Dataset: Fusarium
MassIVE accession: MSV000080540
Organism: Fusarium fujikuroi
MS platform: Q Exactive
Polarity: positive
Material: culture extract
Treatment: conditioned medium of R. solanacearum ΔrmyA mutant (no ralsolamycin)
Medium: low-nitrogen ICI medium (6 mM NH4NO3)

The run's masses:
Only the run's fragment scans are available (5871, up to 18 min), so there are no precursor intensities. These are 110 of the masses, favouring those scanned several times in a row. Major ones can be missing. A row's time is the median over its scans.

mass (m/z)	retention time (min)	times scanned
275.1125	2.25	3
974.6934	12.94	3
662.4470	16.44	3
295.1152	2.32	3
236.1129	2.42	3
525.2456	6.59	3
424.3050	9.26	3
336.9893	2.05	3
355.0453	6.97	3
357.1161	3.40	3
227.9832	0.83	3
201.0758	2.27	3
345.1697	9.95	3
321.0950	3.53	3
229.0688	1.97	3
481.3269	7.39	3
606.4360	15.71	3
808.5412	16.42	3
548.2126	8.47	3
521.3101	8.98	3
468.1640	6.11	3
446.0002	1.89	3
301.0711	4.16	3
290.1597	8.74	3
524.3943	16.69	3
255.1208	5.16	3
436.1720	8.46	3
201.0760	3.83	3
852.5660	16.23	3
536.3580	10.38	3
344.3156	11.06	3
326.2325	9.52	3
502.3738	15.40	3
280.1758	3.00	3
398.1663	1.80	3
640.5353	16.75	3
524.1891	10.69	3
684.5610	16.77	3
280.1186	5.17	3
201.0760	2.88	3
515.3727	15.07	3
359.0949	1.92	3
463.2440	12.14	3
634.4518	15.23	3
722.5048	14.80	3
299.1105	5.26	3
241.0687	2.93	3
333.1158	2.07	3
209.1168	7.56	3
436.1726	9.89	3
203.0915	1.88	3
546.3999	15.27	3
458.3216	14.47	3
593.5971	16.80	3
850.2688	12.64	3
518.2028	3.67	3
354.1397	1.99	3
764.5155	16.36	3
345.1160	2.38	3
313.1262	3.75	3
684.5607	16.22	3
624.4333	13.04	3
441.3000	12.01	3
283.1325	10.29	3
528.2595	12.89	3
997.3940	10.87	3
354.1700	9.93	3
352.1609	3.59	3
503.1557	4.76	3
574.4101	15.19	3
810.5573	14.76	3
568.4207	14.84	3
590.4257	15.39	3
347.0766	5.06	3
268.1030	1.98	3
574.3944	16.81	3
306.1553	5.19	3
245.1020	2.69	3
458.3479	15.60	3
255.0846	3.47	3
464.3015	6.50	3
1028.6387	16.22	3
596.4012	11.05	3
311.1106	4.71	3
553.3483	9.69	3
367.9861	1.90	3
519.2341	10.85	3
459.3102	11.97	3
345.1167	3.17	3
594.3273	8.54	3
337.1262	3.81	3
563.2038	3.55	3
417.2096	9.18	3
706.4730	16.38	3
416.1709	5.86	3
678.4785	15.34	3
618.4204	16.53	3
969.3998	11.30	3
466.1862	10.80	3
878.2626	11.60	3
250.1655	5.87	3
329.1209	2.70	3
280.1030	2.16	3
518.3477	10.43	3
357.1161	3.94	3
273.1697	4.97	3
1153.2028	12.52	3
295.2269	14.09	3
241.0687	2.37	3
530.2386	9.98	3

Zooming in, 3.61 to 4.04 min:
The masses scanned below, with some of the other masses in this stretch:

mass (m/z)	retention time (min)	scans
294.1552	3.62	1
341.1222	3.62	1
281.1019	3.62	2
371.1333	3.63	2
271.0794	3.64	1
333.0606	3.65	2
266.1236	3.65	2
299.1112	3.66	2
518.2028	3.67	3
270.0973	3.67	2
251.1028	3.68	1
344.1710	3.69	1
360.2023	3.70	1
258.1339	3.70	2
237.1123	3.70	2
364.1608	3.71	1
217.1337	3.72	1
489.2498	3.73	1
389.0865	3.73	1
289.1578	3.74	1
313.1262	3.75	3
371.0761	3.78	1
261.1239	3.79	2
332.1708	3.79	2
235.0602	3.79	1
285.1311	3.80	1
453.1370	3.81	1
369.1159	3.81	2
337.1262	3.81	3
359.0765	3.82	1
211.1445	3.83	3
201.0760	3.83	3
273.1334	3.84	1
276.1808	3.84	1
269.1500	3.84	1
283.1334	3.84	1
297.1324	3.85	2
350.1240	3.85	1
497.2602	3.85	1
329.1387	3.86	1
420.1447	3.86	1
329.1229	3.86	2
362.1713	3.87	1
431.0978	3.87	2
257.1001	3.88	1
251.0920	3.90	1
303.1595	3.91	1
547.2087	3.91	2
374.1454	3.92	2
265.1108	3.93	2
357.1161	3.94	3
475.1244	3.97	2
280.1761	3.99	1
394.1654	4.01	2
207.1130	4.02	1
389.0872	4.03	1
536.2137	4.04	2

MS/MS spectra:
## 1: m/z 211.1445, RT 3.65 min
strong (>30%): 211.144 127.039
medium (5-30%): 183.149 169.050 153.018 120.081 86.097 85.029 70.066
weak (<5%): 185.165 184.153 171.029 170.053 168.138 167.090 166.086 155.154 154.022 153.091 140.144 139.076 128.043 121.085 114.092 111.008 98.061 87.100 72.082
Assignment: Composition C11H19N2O2+; not identified further. This scan alone may not settle the call.
Fragment ions:
  211.144: precursor
  183.149: C10H19N2O+ (CO lost)
  168.138: C10H18NO+ (HNCO lost)
  166.086: C9H12NO2+ (C2H7N lost)
  153.091: C9H13O2+ (C2H6N2 lost)
  139.076: C8H11O2+ (C3H8N2 lost)
  120.081: C8H10N+ (C3H9NO2 lost)
  98.061: C5H8NO+ (C6H11NO lost)
  86.097: C5H12N+ (C6H7NO2 lost)
  85.029: C4H5O2+ (C7H14N2 lost)
  72.082: C4H10N+ (C7H9NO2 lost)
  70.066: C4H8N+ (C7H11NO2 lost)

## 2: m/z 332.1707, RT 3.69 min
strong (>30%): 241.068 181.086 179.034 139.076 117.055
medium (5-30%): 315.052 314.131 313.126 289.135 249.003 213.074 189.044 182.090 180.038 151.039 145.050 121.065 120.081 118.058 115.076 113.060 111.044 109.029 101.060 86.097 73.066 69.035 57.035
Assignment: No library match. No confident formula. Small ions: 121.065 C8H9O+, 120.081 C8H10N+, 117.055 C5H9O3+, 115.076 C6H11O2+, 113.060 C6H9O2+, 111.044 C6H7O2+, 109.029 C6H5O2+, 101.060 C5H9O2+, 86.097 C5H12N+, 73.066 C4H9O+.

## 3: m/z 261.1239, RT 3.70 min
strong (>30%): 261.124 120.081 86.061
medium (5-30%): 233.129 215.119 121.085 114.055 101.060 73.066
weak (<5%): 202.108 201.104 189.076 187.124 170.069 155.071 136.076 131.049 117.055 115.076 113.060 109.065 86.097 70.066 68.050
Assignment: Composition C14H17N2O3+; not identified further. Class: Carboxylic acids and derivatives.
Fragment ions:
  261.124: precursor
  233.129: C13H17N2O2+ (CO lost)
  215.119: C13H15N2O+ (CH2O2 lost)
  120.081: C8H10N+ (C6H7NO3 lost)
  117.055: C5H9O3+ (C9H8N2 lost)
  114.055: C5H8NO2+ (C9H9NO lost)
  101.060: C5H9O2+ (C9H8N2O lost)
  86.061: C4H8NO+ (C10H9NO2 lost)
  73.066: C4H9O+ (C10H8N2O2 lost)

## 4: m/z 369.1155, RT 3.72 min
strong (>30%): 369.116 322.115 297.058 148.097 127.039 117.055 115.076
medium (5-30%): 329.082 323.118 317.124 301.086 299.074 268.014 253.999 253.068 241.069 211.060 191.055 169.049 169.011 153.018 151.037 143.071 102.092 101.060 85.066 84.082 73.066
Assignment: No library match. No confident formula. Small ions: 148.097 C6H14NO3+, 127.039 C6H7O3+, 117.055 C5H9O3+, 115.076 C6H11O2+, 102.092 C5H12NO+, 101.060 C5H9O2+, 85.066 C5H9O+, 84.082 C5H10N+, 73.066 C4H9O+.

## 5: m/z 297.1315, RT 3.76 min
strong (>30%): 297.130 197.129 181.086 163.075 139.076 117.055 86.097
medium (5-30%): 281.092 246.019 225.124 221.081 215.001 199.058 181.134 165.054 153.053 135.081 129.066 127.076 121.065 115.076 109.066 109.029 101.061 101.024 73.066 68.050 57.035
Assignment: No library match. No confident formula. Small ions: 135.081 C9H11O+, 129.066 C5H9N2O2+, 127.076 C7H11O2+, 121.065 C8H9O+, 117.055 C5H9O3+, 115.076 C6H11O2+, 109.066 C7H9O+, 101.061 C5H9O2+, 101.024 C4H5O3+, 86.097 C5H12N+, 73.066 C4H9O+, 68.050 C4H6N+.

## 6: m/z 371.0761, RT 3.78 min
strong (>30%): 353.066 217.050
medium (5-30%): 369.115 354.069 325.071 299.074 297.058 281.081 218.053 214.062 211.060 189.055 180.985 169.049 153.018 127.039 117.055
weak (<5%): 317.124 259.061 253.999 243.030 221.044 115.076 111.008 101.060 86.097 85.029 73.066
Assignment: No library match. No confident formula. Small ions: 127.039 C6H7O3+, 117.055 C5H9O3+.

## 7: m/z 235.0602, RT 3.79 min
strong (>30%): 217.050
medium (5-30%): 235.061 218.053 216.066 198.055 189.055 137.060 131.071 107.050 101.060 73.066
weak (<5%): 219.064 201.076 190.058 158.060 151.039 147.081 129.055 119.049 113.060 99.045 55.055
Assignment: C12H11O5+; most likely C12H10O5 as [M+H]+. No structure assigned.
Fragment ions:
  235.061: precursor
  217.050: C12H9O4+ (H2O lost)
  189.055: C11H9O3+ (CH2O2 lost)
  151.039: C8H7O3+ (C4H4O2 lost)
  137.060: C8H9O2+ (C4H2O3 lost)
  119.049: C8H7O+ (C4H4O4 lost)
  107.050: C7H7O+ (C5H4O4 lost)

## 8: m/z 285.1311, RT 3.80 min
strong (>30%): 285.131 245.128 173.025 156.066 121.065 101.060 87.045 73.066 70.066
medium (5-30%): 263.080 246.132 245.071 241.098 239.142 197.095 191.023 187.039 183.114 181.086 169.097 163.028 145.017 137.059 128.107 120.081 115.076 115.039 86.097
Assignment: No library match. No confident formula. Small ions: 128.107 C7H14NO+, 121.065 C8H9O+, 120.081 C8H10N+, 115.076 C6H11O2+, 115.039 C5H7O3+, 101.060 C5H9O2+, 87.045 C4H7O2+, 86.097 C5H12N+, 73.066 C4H9O+.

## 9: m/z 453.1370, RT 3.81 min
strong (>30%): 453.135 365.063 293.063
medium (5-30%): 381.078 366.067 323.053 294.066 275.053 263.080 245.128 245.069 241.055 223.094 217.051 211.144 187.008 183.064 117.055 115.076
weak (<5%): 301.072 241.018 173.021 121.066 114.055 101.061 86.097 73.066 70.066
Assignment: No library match. No confident formula. Small ions: 117.055 C5H9O3+, 115.076 C6H11O2+.

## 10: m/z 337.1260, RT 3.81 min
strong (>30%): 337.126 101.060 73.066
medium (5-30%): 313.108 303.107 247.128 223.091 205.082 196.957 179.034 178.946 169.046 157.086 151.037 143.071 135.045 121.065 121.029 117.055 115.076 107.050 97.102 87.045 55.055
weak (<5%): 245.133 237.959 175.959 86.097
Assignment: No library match. Candidate ion formulas, none certain: C15H22NaO7+, score 0.16. Small ions: 143.071 C7H11O3+, 121.065 C8H9O+, 117.055 C5H9O3+, 115.076 C6H11O2+, 107.050 C7H7O+, 101.060 C5H9O2+, 97.102 C7H13+, 87.045 C4H7O2+, 73.066 C4H9O+.

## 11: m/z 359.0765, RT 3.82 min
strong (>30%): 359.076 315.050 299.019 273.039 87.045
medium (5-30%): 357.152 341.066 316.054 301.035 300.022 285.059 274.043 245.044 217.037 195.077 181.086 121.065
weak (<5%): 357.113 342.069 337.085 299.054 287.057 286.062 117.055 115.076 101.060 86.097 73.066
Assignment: Level 4: C18H14O8 | [M+H]+.
Fragment ions:
  359.076: precursor
  341.066: C18H13O7+ (H2O lost)
  315.050: C16H11O7+ (C2H4O lost)
  301.035: C15H9O7+ (C3H6O lost)
  273.039: C14H9O6+ (C4H6O2 lost)
  245.044: C13H9O5+ (C5H6O3 lost)
  121.065: C8H9O+
  87.045: C4H7O2+

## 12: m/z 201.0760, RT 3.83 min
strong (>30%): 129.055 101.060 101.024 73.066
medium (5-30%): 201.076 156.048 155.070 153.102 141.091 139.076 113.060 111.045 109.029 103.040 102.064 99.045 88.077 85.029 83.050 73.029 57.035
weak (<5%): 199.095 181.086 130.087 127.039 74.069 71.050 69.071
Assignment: Ion formula probably C9H13O5+.
Fragment ions:
  201.076: precursor
  155.070: C8H11O3+ (CH2O2 lost)
  139.076: C8H11O2+ (CH2O3 lost)
  129.055: C6H9O3+ (C3H4O2 lost)
  127.039: C6H7O3+ (C3H6O2 lost)
  113.060: C6H9O2+ (C3H4O3 lost)
  111.045: C6H7O2+ (C3H6O3 lost)
  109.029: C6H5O2+ (C3H8O3 lost)
  103.040: C4H7O3+ (C5H6O2 lost)
  101.060: C5H9O2+ (C4H4O3 lost)
  101.024: C4H5O3+ (C5H8O2 lost)
  99.045: C5H7O2+ (C4H6O3 lost)
  85.029: C4H5O2+ (C5H8O3 lost)
  83.050: C5H7O+ (C4H6O4 lost)
  73.066: C4H9O+ (C5H4O4 lost)
  73.029: C3H5O2+ (C6H8O3 lost)
  71.050: C4H7O+ (C5H6O4 lost)
  69.071: C5H9+ (C4H4O5 lost)
  57.035: C3H5O+ (C6H8O4 lost)

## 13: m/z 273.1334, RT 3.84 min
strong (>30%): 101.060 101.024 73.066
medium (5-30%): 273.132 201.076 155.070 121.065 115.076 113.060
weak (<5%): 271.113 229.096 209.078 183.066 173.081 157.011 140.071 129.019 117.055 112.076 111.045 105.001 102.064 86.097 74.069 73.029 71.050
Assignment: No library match. Candidate ion formulas, none certain: C13H21O6+, score 0.85. Top candidate: [M+H]+ of C13H20O6. If C13H21O6+: peaks explained: 201.076 C9H13O5+, 183.066 C9H11O4+, 155.070 C8H11O3+, 121.065 C8H9O+, 115.076 C6H11O2+, 113.060 C6H9O2+, 101.060 C5H9O2+, 101.024 C4H5O3+, 73.066 C4H9O+.

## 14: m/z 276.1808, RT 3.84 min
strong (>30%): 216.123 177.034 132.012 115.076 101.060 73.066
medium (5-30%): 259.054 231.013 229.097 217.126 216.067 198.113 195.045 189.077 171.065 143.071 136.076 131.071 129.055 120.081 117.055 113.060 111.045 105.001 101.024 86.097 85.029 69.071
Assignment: Ion formula probably C13H26NO5+. The call may need more than this one scan.
Fragment ions:
  216.123: C10H18NO4+ (C3H8O lost)
  198.113: C10H16NO3+
  189.077: C8H13O5+ (C5H13N lost)
  143.071: C7H11O3+ (C6H15NO2 lost)
  131.071: C6H11O3+ (C7H15NO2 lost)
  129.055: C6H9O3+ (C7H17NO2 lost)
  117.055: C5H9O3+ (C8H17NO2 lost)
  115.076: C6H11O2+ (C7H15NO3 lost)
  113.060: C6H9O2+ (C7H17NO3 lost)
  111.045: C6H7O2+
  101.060: C5H9O2+ (C8H17NO3 lost)
  101.024: C4H5O3+ (C9H21NO2 lost)
  85.029: C4H5O2+ (C9H21NO3 lost)
  73.066: C4H9O+
  69.071: C5H9+

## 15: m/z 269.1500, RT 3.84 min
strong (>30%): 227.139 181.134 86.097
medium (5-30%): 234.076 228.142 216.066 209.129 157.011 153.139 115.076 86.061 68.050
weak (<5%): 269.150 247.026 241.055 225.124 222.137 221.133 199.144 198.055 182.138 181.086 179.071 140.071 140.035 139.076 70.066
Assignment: C13H21N2O4+; most likely C13H20N2O4 as [M+H]+. No structure assigned.
Chance of each structure for C13H20N2O4 [M+H]+:
  Nigrosporaamide B, CC(=O)OC1CC2C(=O)NC(CC(C)C)C(=O)N2C1: 0.10
  none of these: 0.90
Fragment ions:
  269.150: precursor
  227.139: C11H19N2O3+ (C2H2O lost)
  209.129: C11H17N2O2+ (C2H4O2 lost)
  181.134: C10H17N2O+ (C3H4O3 lost)
  153.139: C9H17N2+ (C4H4O4 lost)
  115.076: C6H11O2+ (C7H10N2O2 lost)
  86.097: C5H12N+ (C8H9NO4 lost)
  86.061: C4H8NO+ (C9H13NO3 lost)
  70.066: C4H8N+ (C9H13NO4 lost)
  68.050: C4H6N+

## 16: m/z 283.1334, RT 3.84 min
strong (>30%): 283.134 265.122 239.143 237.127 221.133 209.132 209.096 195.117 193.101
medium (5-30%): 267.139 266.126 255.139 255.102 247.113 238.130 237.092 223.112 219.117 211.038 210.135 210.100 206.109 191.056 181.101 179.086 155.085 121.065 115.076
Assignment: Composition C18H19O3+; not identified further.
Fragment ions:
  283.134: precursor
  265.122: C18H17O2+ (H2O lost)
  255.139: C17H19O2+ (CO lost)
  255.102: C16H15O3+ (C2H4 lost)
  247.113: C18H15O+ (2 H2O lost)
  239.143: C17H19O+ (CO2 lost)
  237.127: C17H17O+ (CH2O2 lost)
  237.092: C16H13O2+ (C2H6O lost)
  223.112: C16H15O+ (C2H4O2 lost)
  221.133: C17H17+ (CH2O3 lost)
  219.117: C17H15+ (CH2O2 + H2O lost)
  209.096: C15H13O+ (C3H6O2 lost)
  195.117: C15H15+ (C3H4O3 lost)
  193.101: C15H13+ (C3H6O3 lost)
  181.101: C14H13+ (C4H6O3 lost)
  179.086: C14H11+ (C4H8O3 lost)
  155.085: C12H11+ (C6H8O3 lost)
  121.065: C8H9O+ (C10H10O2 lost)
  115.076: C6H11O2+ (C12H8O lost)

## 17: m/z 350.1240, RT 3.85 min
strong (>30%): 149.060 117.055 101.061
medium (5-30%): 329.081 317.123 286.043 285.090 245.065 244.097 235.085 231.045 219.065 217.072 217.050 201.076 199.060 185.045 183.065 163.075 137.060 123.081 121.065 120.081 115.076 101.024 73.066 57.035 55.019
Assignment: Ion formula probably C17H20NO7+.
Fragment ions:
  244.097: C14H14NO3+ (C3H6O4 lost)
  219.065: C12H11O4+ (C5H9NO3 lost)
  217.072: C9H13O6+ (C8H7NO lost)
  217.050: C12H9O4+ (C5H11NO3 lost)
  201.076: C9H13O5+ (C8H7NO2 lost)
  199.060: C9H11O5+ (C8H9NO2 lost)
  185.045: C8H9O5+ (C9H11NO2 lost)
  183.065: C9H11O4+ (C8H9NO3 lost)
  163.075: C10H11O2+ (C7H9NO5 lost)
  149.060: C9H9O2+
  137.060: C8H9O2+
  123.081: C8H11O+
  121.065: C8H9O+
  120.081: C8H10N+
  117.055: C5H9O3+
  115.076: C6H11O2+
  101.061: C5H9O2+
  101.024: C4H5O3+
  73.066: C4H9O+
  57.035: C3H5O+
  55.019: C3H3O+

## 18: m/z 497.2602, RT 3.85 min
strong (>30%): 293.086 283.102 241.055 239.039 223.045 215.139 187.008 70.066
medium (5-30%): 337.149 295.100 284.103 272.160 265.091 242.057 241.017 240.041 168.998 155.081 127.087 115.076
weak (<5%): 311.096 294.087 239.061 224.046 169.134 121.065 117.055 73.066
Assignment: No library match. No confident formula. Small ions: 127.087 C6H11N2O+, 115.076 C6H11O2+, 70.066 C4H8N+.

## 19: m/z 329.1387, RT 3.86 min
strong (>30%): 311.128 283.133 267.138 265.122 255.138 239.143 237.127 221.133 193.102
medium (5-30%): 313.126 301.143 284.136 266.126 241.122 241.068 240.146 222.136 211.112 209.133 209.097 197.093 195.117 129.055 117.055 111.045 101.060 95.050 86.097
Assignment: The ion is best explained as C19H21O5+.
Fragment ions:
  311.128: C19H19O4+ (H2O lost)
  301.143: C18H21O4+ (CO lost)
  283.133: C18H19O3+ (CH2O2 lost)
  267.138: C18H19O2+ (CH2O3 lost)
  265.122: C18H17O2+ (CH2O2 + H2O lost)
  255.138: C17H19O2+ (C2H2O3 lost)
  241.122: C16H17O2+ (C3H4O3 lost)
  239.143: C17H19O+ (C2H2O4 lost)
  237.127: C17H17O+ (C2H4O4 lost)
  221.133: C17H17+ (C2H4O5 lost)
  211.112: C15H15O+ (C4H6O4 lost)
  209.133: C16H17+ (C3H4O5 lost)
  209.097: C15H13O+ (C4H8O4 lost)
  195.117: C15H15+ (C4H6O5 lost)
  193.102: C15H13+ (C4H8O5 lost)
  129.055: C6H9O3+
  117.055: C5H9O3+
  111.045: C6H7O2+
  101.060: C5H9O2+
  95.050: C6H7O+

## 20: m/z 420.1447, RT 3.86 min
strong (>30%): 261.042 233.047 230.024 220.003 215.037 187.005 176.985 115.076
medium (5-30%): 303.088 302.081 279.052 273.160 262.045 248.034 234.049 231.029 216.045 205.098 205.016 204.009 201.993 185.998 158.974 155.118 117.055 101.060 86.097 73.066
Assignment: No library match. No confident formula. Small ions: 117.055 C5H9O3+, 115.076 C6H11O2+, 101.060 C5H9O2+, 86.097 C5H12N+.

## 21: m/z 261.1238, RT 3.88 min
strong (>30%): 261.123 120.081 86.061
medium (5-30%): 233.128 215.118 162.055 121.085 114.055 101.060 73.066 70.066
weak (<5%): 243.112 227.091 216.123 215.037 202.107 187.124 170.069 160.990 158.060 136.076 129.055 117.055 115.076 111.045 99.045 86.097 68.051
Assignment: Composition C14H17N2O3+; not identified further. Class: Carboxylic acids and derivatives.
Fragment ions:
  261.123: precursor
  233.128: C13H17N2O2+ (CO lost)
  215.118: C13H15N2O+ (CH2O2 lost)
  187.124: C12H15N2+ (C2H2O3 lost)
  162.055: C9H8NO2+ (C5H9NO lost)
  120.081: C8H10N+ (C6H7NO3 lost)
  117.055: C5H9O3+ (C9H8N2 lost)
  115.076: C6H11O2+ (C8H6N2O lost)
  114.055: C5H8NO2+ (C9H9NO lost)
  101.060: C5H9O2+ (C9H8N2O lost)
  86.061: C4H8NO+ (C10H9NO2 lost)
  73.066: C4H9O+ (C10H8N2O2 lost)
  70.066: C4H8N+ (C10H9NO3 lost)

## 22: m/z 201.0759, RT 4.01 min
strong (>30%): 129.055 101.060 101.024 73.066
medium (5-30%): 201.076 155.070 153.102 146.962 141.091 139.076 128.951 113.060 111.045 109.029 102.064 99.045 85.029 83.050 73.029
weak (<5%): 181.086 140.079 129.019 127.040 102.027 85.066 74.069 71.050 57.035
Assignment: Ion formula probably C9H13O5+.
Fragment ions:
  201.076: precursor
  155.070: C8H11O3+ (CH2O2 lost)
  139.076: C8H11O2+ (CH2O3 lost)
  129.055: C6H9O3+ (C3H4O2 lost)
  129.019: C5H5O4+ (C4H8O lost)
  113.060: C6H9O2+ (C3H4O3 lost)
  111.045: C6H7O2+ (C3H6O3 lost)
  109.029: C6H5O2+ (C3H8O3 lost)
  101.060: C5H9O2+ (C4H4O3 lost)
  101.024: C4H5O3+ (C5H8O2 lost)
  99.045: C5H7O2+ (C4H6O3 lost)
  85.066: C5H9O+ (C4H4O4 lost)
  85.029: C4H5O2+ (C5H8O3 lost)
  83.050: C5H7O+ (C4H6O4 lost)
  73.066: C4H9O+ (C5H4O4 lost)
  73.029: C3H5O2+ (C6H8O3 lost)
  71.050: C4H7O+ (C5H6O4 lost)
  57.035: C3H5O+ (C6H8O4 lost)

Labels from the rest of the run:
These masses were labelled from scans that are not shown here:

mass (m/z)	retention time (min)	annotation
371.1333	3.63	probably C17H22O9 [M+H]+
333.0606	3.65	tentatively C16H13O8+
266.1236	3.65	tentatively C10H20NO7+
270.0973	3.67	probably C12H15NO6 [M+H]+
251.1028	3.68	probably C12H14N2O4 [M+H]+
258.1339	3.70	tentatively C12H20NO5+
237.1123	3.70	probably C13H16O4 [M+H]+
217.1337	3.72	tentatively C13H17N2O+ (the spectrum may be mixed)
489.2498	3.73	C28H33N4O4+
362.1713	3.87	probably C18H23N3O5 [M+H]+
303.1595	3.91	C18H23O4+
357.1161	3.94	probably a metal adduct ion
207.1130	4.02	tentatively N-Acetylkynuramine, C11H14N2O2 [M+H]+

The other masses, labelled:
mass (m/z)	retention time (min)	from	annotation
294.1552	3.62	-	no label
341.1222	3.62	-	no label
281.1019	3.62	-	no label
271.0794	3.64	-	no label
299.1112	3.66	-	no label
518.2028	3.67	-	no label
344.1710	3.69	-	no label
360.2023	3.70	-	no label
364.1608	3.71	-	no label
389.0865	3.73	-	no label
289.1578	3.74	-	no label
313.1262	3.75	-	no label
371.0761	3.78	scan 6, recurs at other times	no label (perhaps background, or a peak's tail)
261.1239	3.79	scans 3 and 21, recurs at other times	C14H17N2O3+ (perhaps background, or a peak's tail)
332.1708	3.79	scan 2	no label
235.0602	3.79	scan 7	probably C12H10O5 [M+H]+
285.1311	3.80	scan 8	no label
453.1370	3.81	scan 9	no label
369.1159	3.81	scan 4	no label
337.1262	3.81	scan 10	no label
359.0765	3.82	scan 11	probably C18H14O8 [M+H]+
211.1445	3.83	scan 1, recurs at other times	probably C11H19N2O2+ (perhaps background, or a peak's tail)
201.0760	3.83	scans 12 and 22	tentatively C9H13O5+
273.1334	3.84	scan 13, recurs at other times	no label (perhaps background, or a peak's tail)
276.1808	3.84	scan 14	tentatively C13H26NO5+
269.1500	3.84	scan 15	probably C13H20N2O4 [M+H]+
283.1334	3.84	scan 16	C18H19O3+
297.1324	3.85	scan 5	no label
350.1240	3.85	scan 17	tentatively C17H20NO7+
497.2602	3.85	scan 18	no label
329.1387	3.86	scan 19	C19H21O5+
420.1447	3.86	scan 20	no label
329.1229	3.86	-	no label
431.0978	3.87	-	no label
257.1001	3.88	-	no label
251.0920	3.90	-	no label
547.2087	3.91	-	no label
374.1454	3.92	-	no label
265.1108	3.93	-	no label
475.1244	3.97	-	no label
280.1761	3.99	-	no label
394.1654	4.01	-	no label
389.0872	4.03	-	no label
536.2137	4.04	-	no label